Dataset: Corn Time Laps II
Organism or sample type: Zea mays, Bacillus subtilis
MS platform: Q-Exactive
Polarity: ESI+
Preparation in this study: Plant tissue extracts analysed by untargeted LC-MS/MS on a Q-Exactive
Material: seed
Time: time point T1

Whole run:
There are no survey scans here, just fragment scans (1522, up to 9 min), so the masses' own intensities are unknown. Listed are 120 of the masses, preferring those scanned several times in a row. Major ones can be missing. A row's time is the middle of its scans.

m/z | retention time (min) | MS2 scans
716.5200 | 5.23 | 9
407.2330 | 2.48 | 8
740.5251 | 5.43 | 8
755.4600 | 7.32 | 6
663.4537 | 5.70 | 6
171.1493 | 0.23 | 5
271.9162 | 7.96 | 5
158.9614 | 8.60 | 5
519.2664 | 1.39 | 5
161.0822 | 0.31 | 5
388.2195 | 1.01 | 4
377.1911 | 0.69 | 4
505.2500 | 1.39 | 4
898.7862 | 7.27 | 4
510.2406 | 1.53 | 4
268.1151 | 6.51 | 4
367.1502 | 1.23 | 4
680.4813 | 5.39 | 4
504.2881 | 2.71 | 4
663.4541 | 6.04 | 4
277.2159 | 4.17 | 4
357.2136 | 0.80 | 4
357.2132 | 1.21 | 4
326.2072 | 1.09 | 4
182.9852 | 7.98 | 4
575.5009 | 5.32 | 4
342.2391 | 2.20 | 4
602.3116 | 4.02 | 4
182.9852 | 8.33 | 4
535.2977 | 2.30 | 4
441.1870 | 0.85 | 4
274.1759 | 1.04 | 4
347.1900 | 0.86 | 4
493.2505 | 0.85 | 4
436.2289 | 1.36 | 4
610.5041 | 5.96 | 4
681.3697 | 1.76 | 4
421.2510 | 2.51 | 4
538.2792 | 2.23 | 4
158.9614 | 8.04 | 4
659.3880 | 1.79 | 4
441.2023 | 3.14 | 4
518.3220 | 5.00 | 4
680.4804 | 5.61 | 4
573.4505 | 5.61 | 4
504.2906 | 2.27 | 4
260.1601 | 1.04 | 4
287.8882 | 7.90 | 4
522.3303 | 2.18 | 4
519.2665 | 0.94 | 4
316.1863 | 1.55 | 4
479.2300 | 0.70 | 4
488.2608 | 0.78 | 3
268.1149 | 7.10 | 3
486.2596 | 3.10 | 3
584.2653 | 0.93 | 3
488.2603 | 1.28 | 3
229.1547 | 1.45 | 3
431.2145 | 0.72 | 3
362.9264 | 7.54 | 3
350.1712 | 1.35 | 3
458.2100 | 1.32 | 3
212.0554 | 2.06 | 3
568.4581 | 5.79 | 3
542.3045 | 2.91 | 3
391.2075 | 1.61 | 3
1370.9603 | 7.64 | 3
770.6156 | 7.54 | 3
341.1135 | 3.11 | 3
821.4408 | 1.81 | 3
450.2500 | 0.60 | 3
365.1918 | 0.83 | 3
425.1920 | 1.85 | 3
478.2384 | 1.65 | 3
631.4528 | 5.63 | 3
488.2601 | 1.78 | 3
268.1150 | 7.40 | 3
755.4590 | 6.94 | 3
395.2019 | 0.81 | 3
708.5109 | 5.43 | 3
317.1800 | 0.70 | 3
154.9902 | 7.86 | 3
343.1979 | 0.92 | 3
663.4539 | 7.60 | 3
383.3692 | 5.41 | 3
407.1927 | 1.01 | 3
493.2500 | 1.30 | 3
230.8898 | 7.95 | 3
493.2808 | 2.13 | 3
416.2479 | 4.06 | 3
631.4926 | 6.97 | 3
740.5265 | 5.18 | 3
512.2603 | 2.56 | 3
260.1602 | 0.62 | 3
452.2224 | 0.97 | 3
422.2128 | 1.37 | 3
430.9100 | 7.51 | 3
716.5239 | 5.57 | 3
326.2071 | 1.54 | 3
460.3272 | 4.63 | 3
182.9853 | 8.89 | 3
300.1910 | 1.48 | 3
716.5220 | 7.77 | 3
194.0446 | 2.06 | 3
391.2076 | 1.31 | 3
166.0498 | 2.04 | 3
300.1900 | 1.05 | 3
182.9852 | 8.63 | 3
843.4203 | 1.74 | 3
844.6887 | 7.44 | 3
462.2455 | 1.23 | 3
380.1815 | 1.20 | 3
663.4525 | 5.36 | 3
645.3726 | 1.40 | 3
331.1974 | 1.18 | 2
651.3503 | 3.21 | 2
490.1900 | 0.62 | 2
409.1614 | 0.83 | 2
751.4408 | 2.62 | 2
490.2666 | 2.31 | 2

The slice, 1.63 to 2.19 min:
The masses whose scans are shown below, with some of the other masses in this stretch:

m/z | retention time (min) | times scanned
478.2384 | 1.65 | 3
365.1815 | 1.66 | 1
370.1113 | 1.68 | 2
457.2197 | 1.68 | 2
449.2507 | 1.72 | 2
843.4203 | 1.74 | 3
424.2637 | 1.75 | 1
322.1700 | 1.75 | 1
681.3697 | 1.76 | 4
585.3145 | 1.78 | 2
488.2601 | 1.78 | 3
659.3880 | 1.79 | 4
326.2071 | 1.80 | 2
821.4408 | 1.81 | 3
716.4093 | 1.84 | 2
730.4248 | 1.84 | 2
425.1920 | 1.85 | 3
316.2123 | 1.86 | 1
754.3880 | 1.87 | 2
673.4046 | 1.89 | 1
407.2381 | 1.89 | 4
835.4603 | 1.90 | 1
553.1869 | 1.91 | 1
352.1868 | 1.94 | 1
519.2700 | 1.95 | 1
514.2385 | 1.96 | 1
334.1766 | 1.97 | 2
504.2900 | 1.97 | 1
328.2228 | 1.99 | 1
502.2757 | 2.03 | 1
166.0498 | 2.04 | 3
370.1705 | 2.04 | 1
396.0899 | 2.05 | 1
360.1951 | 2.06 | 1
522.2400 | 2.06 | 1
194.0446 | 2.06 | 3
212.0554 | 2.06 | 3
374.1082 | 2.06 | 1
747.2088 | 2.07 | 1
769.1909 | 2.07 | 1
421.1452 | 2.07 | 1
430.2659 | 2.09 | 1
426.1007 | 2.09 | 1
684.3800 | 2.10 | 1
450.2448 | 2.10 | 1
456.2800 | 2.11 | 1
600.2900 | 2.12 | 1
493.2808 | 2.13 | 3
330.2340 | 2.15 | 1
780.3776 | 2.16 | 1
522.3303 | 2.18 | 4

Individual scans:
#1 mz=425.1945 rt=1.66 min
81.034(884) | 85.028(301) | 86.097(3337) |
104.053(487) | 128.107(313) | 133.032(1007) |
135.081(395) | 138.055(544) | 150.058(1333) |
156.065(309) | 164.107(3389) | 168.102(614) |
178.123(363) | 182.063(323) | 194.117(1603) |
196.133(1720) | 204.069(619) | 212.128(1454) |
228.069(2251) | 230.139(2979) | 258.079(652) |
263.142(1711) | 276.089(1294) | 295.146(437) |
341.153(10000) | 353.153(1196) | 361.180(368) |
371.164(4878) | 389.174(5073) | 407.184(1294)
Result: Ion formula probably C17H33N2O8S+. (p = 0.57).
Assigned peaks:
81.034 C5H5O+
86.097 C5H12N+
104.053 C4H10NS+
133.032 C5H9O2S+
138.055 C7H8NO2+
150.058 C5H12NO2S+
164.107 C10H14NO+
168.102 C9H14NO2+
194.117 C11H16NO2+
196.133 C11H18NO2+
204.069 C8H14NO3S+
212.128 C11H18NO3+
228.069 C10H14NO3S+
230.139 C11H20NO4+ loss of C6H13NO4S
263.142 C11H23N2O3S+ loss of C6H10O5
276.089 C11H18NO5S+ loss of C6H15NO3
295.146 C15H23N2O2S+
341.153 C16H25N2O4S+
353.153 C17H25N2O4S+
371.164 C17H27N2O5S+ loss of 3 H2O
389.174 C17H29N2O6S+ loss of 2 H2O
407.184 C17H31N2O7S+ loss of H2O

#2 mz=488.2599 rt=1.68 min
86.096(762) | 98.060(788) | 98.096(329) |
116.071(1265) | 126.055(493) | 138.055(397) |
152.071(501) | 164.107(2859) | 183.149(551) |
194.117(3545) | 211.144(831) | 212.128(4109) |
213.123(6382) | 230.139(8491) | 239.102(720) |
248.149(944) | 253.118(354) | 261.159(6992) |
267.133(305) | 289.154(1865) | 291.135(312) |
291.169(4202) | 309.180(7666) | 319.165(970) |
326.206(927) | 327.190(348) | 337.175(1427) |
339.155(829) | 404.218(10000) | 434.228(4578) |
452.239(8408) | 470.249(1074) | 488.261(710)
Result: Ion C22H38N3O9+, likely [M+H]+ of C22H37N3O9; structure open. (p = 0.85).
Possible structures for C22H37N3O9 [M+H]+ (probability):
0.09 CC(C)CC(NCC(=O)C(O)C(O)C(O)CO)C(=O)N1CCCC1C(=O)N1CCCC1C(=O)O (in silico)
0.05 CCC(C)C(NCC(=O)C(O)C(O)C(O)CO)C(=O)N1CCCC1C(=O)N1CCCC1C(=O)O (in silico)
0.86 other
Assigned peaks:
86.096 C5H12N+
98.060 C5H8NO+
116.071 C5H10NO2+
126.055 C6H8NO2+
152.071 C8H10NO2+
164.107 C10H14NO+
183.149 C10H19N2O+
194.117 C11H16NO2+
211.144 C11H19N2O2+
212.128 C11H18NO3+
213.123 C10H17N2O3+
230.139 C11H20NO4+
239.102 C11H15N2O4+
248.149 C11H22NO5+
261.159 C15H21N2O2+
291.169 C16H23N2O3+ loss of C6H15NO6
309.180 C16H25N2O4+ loss of C6H13NO5
326.206 C16H28N3O4+ loss of C6H10O5
337.175 C17H25N2O5+ loss of C5H13NO4
339.155 C16H23N2O6+ loss of C6H15NO3
404.218 C21H30N3O5+
434.228 C22H32N3O6+ loss of 3 H2O
452.239 C22H34N3O7+ loss of 2 H2O
470.249 C22H36N3O8+ loss of H2O
488.261 precursor

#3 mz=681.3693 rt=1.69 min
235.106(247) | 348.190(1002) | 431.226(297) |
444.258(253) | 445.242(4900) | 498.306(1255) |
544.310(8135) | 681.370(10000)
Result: Ion formula probably C32H50N8NaO7+. (p = 0.61).
Possible structures for C32H50N8O7 [M+Na]+ (probability):
0.08 CCC(C)C(N)C(=O)N1CCCC1C(=O)N1CCCC1C(=O)N1CCCC1C(=O)NC(C(=O)NC(Cc1cnc[nH]1)C(=O)O)C(C)C (in silico)
0.06 CC(C)CC(N)C(=O)N1CCCC1C(=O)N1CCCC1C(=O)N1CCCC1C(=O)NC(C(=O)NC(Cc1cnc[nH]1)C(=O)O)C(C)C (in silico)
0.86 other

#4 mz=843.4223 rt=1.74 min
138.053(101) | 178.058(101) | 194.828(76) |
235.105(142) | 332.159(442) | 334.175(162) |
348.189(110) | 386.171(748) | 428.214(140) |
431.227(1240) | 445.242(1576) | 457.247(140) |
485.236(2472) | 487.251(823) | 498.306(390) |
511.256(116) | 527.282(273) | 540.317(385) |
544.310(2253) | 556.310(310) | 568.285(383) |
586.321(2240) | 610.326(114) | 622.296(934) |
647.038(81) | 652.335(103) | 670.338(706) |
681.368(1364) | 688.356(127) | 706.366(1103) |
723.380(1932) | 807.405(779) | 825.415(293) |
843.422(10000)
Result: Ion formula probably C38H60N8NaO12+. (p = 0.51).
Assigned peaks:
825.415 C38H58N8NaO11+ loss of H2O
843.422 precursor

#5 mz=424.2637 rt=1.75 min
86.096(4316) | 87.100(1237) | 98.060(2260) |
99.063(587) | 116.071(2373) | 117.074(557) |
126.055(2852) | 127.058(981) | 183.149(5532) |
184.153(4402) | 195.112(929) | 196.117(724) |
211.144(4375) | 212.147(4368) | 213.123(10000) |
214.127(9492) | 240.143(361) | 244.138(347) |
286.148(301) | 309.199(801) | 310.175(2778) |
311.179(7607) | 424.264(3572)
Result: Ion C21H35N4O5+, likely [M+H]+ of C21H34N4O5; structure open. (p = 0.93) Class: Polypeptides. What was isolated is the M+1 isotope of that ion.

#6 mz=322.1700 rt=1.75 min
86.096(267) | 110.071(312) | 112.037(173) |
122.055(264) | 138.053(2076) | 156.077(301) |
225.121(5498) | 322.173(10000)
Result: Ion formula probably C14H25N3NaO4+. (p = 0.69).
Possible structures for C14H25N3O4 [M+Na]+ (probability):
0.04 Ile-Ala-Pro, CCC(C)C(N)C(=O)NC(C)C(=O)N1CCCC1C(=O)O
0.04 Ala-Ile-Pro, CCC(C)C(NC(=O)C(C)N)C(=O)N1CCCC1C(=O)O
0.04 Leu-Ala-Pro, CC(C)CC(N)C(=O)NC(C)C(=O)N1CCCC1C(=O)O
0.03 Ala-Leu-Pro, CC(C)CC(NC(=O)C(C)N)C(=O)N1CCCC1C(=O)O
0.85 other
Assigned peaks:
86.096 C5H12N+
110.071 C5H8N3+
138.053 C5H9NNaO2+ loss of C9H16N2O2
156.077 C6H10N3O2+ loss of C8H15NaO2
225.121 C9H18N2NaO3+ loss of C5H7NO
322.173 precursor

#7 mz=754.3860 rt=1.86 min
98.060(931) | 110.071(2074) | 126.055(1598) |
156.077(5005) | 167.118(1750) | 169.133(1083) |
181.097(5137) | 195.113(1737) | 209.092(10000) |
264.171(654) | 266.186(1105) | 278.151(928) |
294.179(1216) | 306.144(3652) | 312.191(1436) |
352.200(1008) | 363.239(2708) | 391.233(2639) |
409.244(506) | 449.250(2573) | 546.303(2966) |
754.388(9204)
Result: Ion C36H52N9O9+, likely [M+H]+ of C36H51N9O9; structure open. (p = 0.76).
Possible structures for C36H51N9O9 [M+H]+ (probability):
0.22 CC(C)C(NC(=O)C1CCCN1C(=O)C1CCCN1C(=O)C1CCCN1C(=O)C1CCCN1C(=O)C1CCC(=O)N1)C(=O)NC(Cc1cnc[nH]1)C(=O)O (in silico)
0.78 other
Assigned peaks:
98.060 C5H8NO+
110.071 C5H8N3+
126.055 C6H8NO2+
156.077 C6H10N3O2+
167.118 C9H15N2O+
169.133 C9H17N2O+
181.097 C9H13N2O2+
195.113 C10H15N2O2+
209.092 C10H13N2O3+
264.171 C14H22N3O2+
266.186 C14H24N3O2+
278.151 C14H20N3O3+
754.388 precursor

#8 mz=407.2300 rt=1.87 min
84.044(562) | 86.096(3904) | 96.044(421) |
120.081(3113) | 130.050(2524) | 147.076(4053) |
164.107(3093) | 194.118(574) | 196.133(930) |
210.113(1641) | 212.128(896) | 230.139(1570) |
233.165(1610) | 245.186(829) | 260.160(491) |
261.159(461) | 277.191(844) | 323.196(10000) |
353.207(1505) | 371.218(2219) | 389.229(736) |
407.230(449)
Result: Tentatively Phe-Leu-Gln, CC(C)CC(NC(=O)C(N)Cc1ccccc1)C(=O)NC(CCC(N)=O)C(=O)O or a related isomer (C20H30N4O5, [M+H]+). (p = 0.53). Class: Polypeptides.
Possible structures for C20H30N4O5 [M+H]+ (probability):
0.11 Phe-Leu-Gln, CC(C)CC(NC(=O)C(N)Cc1ccccc1)C(=O)NC(CCC(N)=O)C(=O)O
0.89 other
Assigned peaks:
84.044 C4H6NO+
86.096 C5H12N+
96.044 C5H6NO+
120.081 C8H10N+
130.050 C5H8NO3+
147.076 C5H11N2O3+
164.107 C10H14NO+
194.118 C11H16NO2+
196.133 C11H18NO2+
210.113 C11H16NO3+ loss of C9H15N3O2
212.128 C11H18NO3+ loss of C9H13N3O2
230.139 C11H20NO4+ loss of C9H11N3O
233.165 C14H21N2O+ loss of C6H10N2O4
245.186 C12H25N2O3+ loss of C8H6N2O2
260.160 C11H22N3O4+ loss of C9H9NO
261.159 C15H21N2O2+ loss of C5H10N2O3
277.191 C16H25N2O2+ loss of C4H6N2O3
323.196 C17H27N2O4+ loss of C3H4N2O
353.207 C18H29N2O5+ loss of C2H2N2
407.230 precursor

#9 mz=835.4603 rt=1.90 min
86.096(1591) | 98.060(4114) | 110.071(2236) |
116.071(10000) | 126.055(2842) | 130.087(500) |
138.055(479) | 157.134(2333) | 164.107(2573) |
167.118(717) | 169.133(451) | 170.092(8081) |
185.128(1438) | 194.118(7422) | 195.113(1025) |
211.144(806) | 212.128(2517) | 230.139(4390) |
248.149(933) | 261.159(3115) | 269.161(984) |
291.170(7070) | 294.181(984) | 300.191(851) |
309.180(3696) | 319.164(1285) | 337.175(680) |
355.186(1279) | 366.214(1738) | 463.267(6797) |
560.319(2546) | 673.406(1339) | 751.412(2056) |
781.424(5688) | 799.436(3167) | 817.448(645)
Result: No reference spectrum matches. No confident formula. Losses from the precursor: C6H10O5 to 673.406. Fragments with one fitting formula: 116.071 C5H10NO2+, 86.096 C5H12N+. Commonly read as 86.096 (leucine or isoleucine immonium), though other structures fit.

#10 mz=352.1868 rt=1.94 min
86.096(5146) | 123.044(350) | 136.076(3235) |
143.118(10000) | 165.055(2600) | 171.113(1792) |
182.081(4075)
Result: Ion C17H26N3O5+, likely [M+H]+ of C17H25N3O5; structure open. (p = 1.00).
Possible structures for C17H25N3O5 [M+H]+ (probability):
0.20 Gly-Leu-Tyr, CC(C)CC(NC(=O)CN)C(=O)NC(Cc1ccc(O)cc1)C(=O)O
0.12 Gly-Ile-Tyr, CCC(C)C(NC(=O)CN)C(=O)NC(Cc1ccc(O)cc1)C(=O)O
0.68 other
Assigned peaks:
86.096 C5H12N+
136.076 C8H10NO+
143.118 C7H15N2O+
165.055 C9H9O3+ loss of C8H17N3O2
171.113 C8H15N2O2+ loss of C9H11NO3
182.081 C9H12NO3+ loss of C8H14N2O2

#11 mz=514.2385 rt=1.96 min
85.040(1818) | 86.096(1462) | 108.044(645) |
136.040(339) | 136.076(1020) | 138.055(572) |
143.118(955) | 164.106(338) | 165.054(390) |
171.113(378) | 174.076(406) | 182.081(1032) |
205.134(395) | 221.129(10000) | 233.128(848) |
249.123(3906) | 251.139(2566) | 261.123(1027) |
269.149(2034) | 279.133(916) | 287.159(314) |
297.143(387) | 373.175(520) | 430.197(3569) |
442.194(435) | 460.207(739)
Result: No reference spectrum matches. No confident formula. Fragments with one fitting formula: 86.096 C5H12N+, 85.040 C3H5N2O+.

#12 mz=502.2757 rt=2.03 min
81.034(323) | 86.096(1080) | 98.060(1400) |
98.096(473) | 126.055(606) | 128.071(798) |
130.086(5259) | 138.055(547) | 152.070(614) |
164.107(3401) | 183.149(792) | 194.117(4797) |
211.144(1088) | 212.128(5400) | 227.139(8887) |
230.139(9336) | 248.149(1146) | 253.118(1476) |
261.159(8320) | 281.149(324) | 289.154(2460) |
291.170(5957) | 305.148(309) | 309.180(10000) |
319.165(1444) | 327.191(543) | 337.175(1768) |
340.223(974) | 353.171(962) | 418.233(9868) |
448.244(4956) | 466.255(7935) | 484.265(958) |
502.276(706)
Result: Ion formula probably C23H40N3O9+. (p = 0.65).
Assigned peaks:
86.096 C5H12N+
98.060 C5H8NO+
98.096 C6H12N+
126.055 C6H8NO2+
128.071 C6H10NO2+
130.086 C6H12NO2+
138.055 C7H8NO2+
152.070 C8H10NO2+
164.107 C10H14NO+
183.149 C10H19N2O+
194.117 C11H16NO2+
211.144 C11H19N2O2+
212.128 C11H18NO3+
227.139 C11H19N2O3+
230.139 C11H20NO4+
248.149 C11H22NO5+
253.118 C12H17N2O4+
261.159 C15H21N2O2+
291.170 C16H23N2O3+
309.180 C16H25N2O4+ loss of C7H15NO5
327.191 C16H27N2O5+ loss of C7H13NO4
337.175 C17H25N2O5+ loss of C6H15NO4
340.223 C17H30N3O4+ loss of C6H10O5
353.171 C17H25N2O6+ loss of C6H15NO3
418.233 C22H32N3O5+
448.244 C23H34N3O6+ loss of 3 H2O
466.255 C23H36N3O7+ loss of 2 H2O
484.265 C23H38N3O8+ loss of H2O
502.276 precursor

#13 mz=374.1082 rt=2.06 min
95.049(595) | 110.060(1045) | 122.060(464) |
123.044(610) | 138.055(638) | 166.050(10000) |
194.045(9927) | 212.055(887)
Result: C15H19NO10, [M+H]+: DIMBOA + O-Hex or an isomer (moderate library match). OC1C(CO)OC(OC2Oc3cc(OC)ccc3N(O)C2=O)C(O)C1O. Belongs to Organic oxygen compounds / Organooxygen compounds.
Assigned peaks:
95.049 C6H7O+
110.060 C6H8NO+
122.060 C7H8NO+
138.055 C7H8NO2+
166.050 C8H8NO3+
194.045 C9H8NO4+ loss of C6H12O6
212.055 C9H10NO5+ loss of C6H10O5

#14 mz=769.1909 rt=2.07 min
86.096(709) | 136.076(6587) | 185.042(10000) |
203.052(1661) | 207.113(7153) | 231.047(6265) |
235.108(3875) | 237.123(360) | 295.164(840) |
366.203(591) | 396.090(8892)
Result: Appears at about the same time as scan 13, and the two masses fit one molecule, C15H19NO10, as [M+H]+ there and [2M+Na]+ here. So this ion is probably C30H38N2NaO20+.
Assigned peaks:
86.096 C5H12N+
136.076 C8H10NO+
185.042 C6H10NaO5+
207.113 C11H15N2O2+
235.108 C12H15N2O3+
366.203 C21H29NNaO3+

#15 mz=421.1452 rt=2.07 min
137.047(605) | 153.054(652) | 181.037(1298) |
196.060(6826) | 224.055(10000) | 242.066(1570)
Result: [M+NH4]+ of C16H21NO11; probably COc1ccc2c(c1OC)OC(OC1OC(CO)C(O)C(O)C1O)C(=O)N2O or a near isomer. (p = 0.72). Class: Organooxygen compounds.
Assigned peaks:
153.054 C8H9O3+
181.037 C8H7NO4+•
196.060 C9H10NO4+
224.055 C10H10NO5+ loss of C6H15NO6
242.066 C10H12NO6+ loss of C6H13NO5

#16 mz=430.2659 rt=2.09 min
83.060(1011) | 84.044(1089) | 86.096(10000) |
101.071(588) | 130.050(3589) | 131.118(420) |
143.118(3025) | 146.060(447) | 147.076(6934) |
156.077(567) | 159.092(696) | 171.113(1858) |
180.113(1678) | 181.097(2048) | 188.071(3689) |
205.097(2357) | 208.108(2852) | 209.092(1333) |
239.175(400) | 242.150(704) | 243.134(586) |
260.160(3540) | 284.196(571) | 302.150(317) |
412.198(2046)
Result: Ion C19H36N5O6+, likely [M+H]+ of C19H35N5O6; structure open. This scan alone may not settle the call. (p = 0.80).
Assigned peaks:
83.060 C4H7N2+
84.044 C4H6NO+
86.096 C5H12N+
101.071 C4H9N2O+
130.050 C5H8NO3+
131.118 C6H15N2O+
143.118 C7H15N2O+
146.060 C9H8NO+
147.076 C5H11N2O3+
156.077 C6H10N3O2+
159.092 C10H11N2+
171.113 C8H15N2O2+
180.113 C9H14N3O+
181.097 C9H13N2O2+
188.071 C11H10NO2+
205.097 C11H13N2O2+
208.108 C10H14N3O2+
209.092 C10H13N2O3+
242.150 C11H20N3O3+ loss of C8H16N2O3
243.134 C11H19N2O4+ loss of C8H17N3O2
260.160 C11H22N3O4+ loss of C8H14N2O2
284.196 C14H26N3O3+ loss of C5H10N2O3

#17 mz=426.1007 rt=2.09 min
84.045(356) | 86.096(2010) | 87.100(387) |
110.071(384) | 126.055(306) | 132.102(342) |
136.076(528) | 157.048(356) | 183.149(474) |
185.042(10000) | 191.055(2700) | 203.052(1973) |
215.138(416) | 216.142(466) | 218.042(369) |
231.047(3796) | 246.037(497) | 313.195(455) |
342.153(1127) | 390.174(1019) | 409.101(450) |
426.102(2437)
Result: Appears at about the same time as scan 15, and the two masses fit one molecule, C16H21NO11, as [M+NH4]+ there and [M+Na]+ here. The ion is then C16H21NNaO11+.
Possible structures for C16H21NO11 [M+Na]+ (probability):
0.42 COc1ccc2c(c1OC)OC(OC1OC(CO)C(O)C(O)C1O)C(=O)N2O
0.04 COc1ccc2c(c1)OC(O)(C1(O)C(O)OC(CO)C(O)C1O)C(=O)N2OC
0.03 COc1cc2c(cc1OC)N(O)C(=O)C(OC1OC(CO)C(O)C(O)C1O)O2 (in silico)
0.03 COc1c(CO)ccc2c1OC(OC1OC(CO)C(O)C(O)C1O)C(=O)N2O
0.48 other
Assigned peaks:
86.096 C5H12N+
136.076 C8H10NO+
185.042 C6H10NaO5+
191.055 C7H11O6+
203.052 C6H12NaO6+
231.047 C7H12NaO7+ loss of C9H9NO4
246.037 C10H9NNaO5+ loss of C6H12O6
426.102 precursor

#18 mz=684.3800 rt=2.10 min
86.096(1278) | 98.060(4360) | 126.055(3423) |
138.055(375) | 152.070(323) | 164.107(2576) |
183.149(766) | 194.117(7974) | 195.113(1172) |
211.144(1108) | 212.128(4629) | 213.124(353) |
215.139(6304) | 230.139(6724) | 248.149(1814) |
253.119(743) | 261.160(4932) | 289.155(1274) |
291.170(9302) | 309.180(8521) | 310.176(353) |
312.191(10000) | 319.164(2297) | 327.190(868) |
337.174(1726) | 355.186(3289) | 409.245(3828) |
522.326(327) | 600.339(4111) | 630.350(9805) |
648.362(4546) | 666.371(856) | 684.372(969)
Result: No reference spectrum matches. No confident formula. Losses from the precursor: 2 H2O to 648.362, 3 H2O to 630.350. Fragments with one fitting formula: 86.096 C5H12N+.

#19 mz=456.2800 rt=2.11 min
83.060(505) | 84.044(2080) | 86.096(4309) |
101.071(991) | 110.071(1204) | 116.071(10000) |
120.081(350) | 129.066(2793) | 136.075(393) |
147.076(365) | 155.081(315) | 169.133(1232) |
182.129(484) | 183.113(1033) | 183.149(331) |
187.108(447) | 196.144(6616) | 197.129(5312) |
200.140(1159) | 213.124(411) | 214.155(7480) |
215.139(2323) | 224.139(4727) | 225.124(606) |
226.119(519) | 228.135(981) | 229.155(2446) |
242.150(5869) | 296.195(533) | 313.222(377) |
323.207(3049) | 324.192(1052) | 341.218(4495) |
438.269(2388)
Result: Tentatively Gln-Leu-Val-Pro, CC(C)CC(NC(=O)C(N)CCC(N)=O)C(=O)NC(C(=O)N1CCCC1C(=O)O)C(C)C or a related isomer (C21H37N5O6, [M+H]+). (p = 0.51). Class: Carboxylic acids and derivatives.
Possible structures for C21H37N5O6 [M+H]+ (probability):
0.26 Gln-Leu-Val-Pro, CC(C)CC(NC(=O)C(N)CCC(N)=O)C(=O)NC(C(=O)N1CCCC1C(=O)O)C(C)C
0.03 CCC(C)C(NC(=O)C(N)CCC(N)=O)C(=O)NC(C(=O)N1CCCC1C(=O)O)C(C)C (in silico)
0.71 other
Assigned peaks:
83.060 C4H7N2+
84.044 C4H6NO+
86.096 C5H12N+
101.071 C4H9N2O+
110.071 C5H8N3+
116.071 C5H10NO2+
129.066 C5H9N2O2+
169.133 C9H17N2O+
182.129 C9H16N3O+
183.113 C9H15N2O2+
187.108 C8H15N2O3+
196.144 C10H18N3O+
197.129 C10H17N2O2+
200.140 C9H18N3O2+
213.124 C10H17N2O3+
214.155 C10H20N3O2+
215.139 C10H19N2O3+
224.139 C11H18N3O2+
225.124 C11H17N2O3+
226.119 C10H16N3O3+
228.135 C10H18N3O3+
229.155 C11H21N2O3+
242.150 C11H20N3O3+
296.195 C15H26N3O3+ loss of C6H12N2O3
323.207 C16H27N4O3+ loss of C5H11NO3
324.192 C16H26N3O4+ loss of C5H12N2O2
341.218 C16H29N4O4+ loss of C5H9NO2
438.269 C21H36N5O5+ loss of H2O

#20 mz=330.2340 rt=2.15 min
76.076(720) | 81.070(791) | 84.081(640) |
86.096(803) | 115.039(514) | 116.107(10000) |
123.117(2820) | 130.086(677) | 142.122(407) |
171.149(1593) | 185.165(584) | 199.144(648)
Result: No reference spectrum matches. No confident formula. Fragments with one fitting formula: 123.117 C9H15+, 115.039 C5H7O3+, 86.096 C5H12N+, 84.081 C5H10N+, 81.070 C6H9+, 76.076 C3H10NO+.

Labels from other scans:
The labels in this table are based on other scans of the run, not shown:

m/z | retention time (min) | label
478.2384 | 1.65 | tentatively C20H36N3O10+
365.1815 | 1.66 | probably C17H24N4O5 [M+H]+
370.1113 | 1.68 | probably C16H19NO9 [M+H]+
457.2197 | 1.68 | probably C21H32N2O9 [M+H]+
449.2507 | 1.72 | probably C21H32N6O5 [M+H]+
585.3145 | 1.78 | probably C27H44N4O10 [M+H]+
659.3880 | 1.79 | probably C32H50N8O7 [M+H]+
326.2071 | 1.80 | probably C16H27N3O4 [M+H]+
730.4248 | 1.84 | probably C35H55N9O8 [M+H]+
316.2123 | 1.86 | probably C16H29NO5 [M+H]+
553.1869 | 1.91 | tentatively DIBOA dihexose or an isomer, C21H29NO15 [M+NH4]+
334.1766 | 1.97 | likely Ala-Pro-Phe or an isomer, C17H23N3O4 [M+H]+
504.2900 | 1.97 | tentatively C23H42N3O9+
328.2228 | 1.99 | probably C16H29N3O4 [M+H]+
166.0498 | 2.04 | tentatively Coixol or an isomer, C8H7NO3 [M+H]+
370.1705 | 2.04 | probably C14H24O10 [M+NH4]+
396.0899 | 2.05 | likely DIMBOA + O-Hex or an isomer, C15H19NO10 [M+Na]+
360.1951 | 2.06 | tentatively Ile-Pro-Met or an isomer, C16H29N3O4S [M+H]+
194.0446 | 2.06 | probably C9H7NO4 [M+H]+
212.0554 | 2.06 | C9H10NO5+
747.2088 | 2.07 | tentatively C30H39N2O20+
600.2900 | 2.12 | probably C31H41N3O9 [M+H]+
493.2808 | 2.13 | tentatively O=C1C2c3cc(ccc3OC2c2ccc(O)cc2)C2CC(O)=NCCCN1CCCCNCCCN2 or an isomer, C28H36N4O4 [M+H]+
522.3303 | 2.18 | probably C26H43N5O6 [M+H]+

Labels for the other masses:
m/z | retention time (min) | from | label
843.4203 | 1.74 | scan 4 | tentatively C38H60N8NaO12+
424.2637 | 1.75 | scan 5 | perhaps an isotope peak of C21H35N4O5+
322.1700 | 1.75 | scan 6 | tentatively C14H25N3NaO4+
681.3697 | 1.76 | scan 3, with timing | probably [M+Na]+ of the molecule that gives 659.3880 (C32H50N8O7)
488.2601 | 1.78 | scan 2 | probably C22H37N3O9 [M+H]+
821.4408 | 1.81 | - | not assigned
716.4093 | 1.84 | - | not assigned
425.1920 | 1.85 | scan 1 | tentatively C17H33N2O8S+
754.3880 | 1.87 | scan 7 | probably C36H51N9O9 [M+H]+
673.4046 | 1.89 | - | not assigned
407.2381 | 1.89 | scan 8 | tentatively Phe-Leu-Gln or an isomer, C20H30N4O5 [M+H]+
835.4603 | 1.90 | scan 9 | not assigned
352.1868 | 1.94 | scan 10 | probably C17H25N3O5 [M+H]+
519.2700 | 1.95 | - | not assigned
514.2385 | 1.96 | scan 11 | not assigned
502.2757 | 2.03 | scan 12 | tentatively C23H40N3O9+
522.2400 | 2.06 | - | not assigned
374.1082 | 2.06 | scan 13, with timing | probably [M+H]+ of the molecule that gives 396.0899 (likely DIMBOA + O-Hex or an isomer)
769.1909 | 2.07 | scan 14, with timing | probably [2M+Na]+ of the molecule that gives 396.0899 (likely DIMBOA + O-Hex or an isomer)
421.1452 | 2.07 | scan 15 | likely COc1ccc2c(c1OC)OC(OC1OC(CO)C(O)C(O)C1O)C(=O)N2O or an isomer, C16H21NO11 [M+NH4]+
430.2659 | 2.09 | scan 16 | probably C19H35N5O6 [M+H]+
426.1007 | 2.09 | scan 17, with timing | probably [M+Na]+ of the molecule that gives 421.1452 (C16H21NO11)
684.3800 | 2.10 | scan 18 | not assigned
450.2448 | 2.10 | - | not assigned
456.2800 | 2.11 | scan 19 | tentatively Gln-Leu-Val-Pro or an isomer, C21H37N5O6 [M+H]+
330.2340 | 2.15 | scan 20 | not assigned
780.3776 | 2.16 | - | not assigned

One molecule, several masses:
- At 1.79 min, 2 masses probably come from one molecule, C32H50N8O7: 659.3880 [M+H]+ and 681.3697 [M+Na]+.
- At 2.05 min, 3 masses probably come from one molecule, likely DIMBOA + O-Hex or an isomer (C15H19NO10): 396.0899 [M+Na]+, 374.1082 [M+H]+ and 769.1909 [2M+Na]+.
- At 2.07 min, 2 masses probably come from one molecule, likely COc1ccc2c(c1OC)OC(OC1OC(CO)C(O)C(O)C1O)C(=O)N2O or an isomer (C16H21NO11): 421.1452 [M+NH4]+ and 426.1007 [M+Na]+.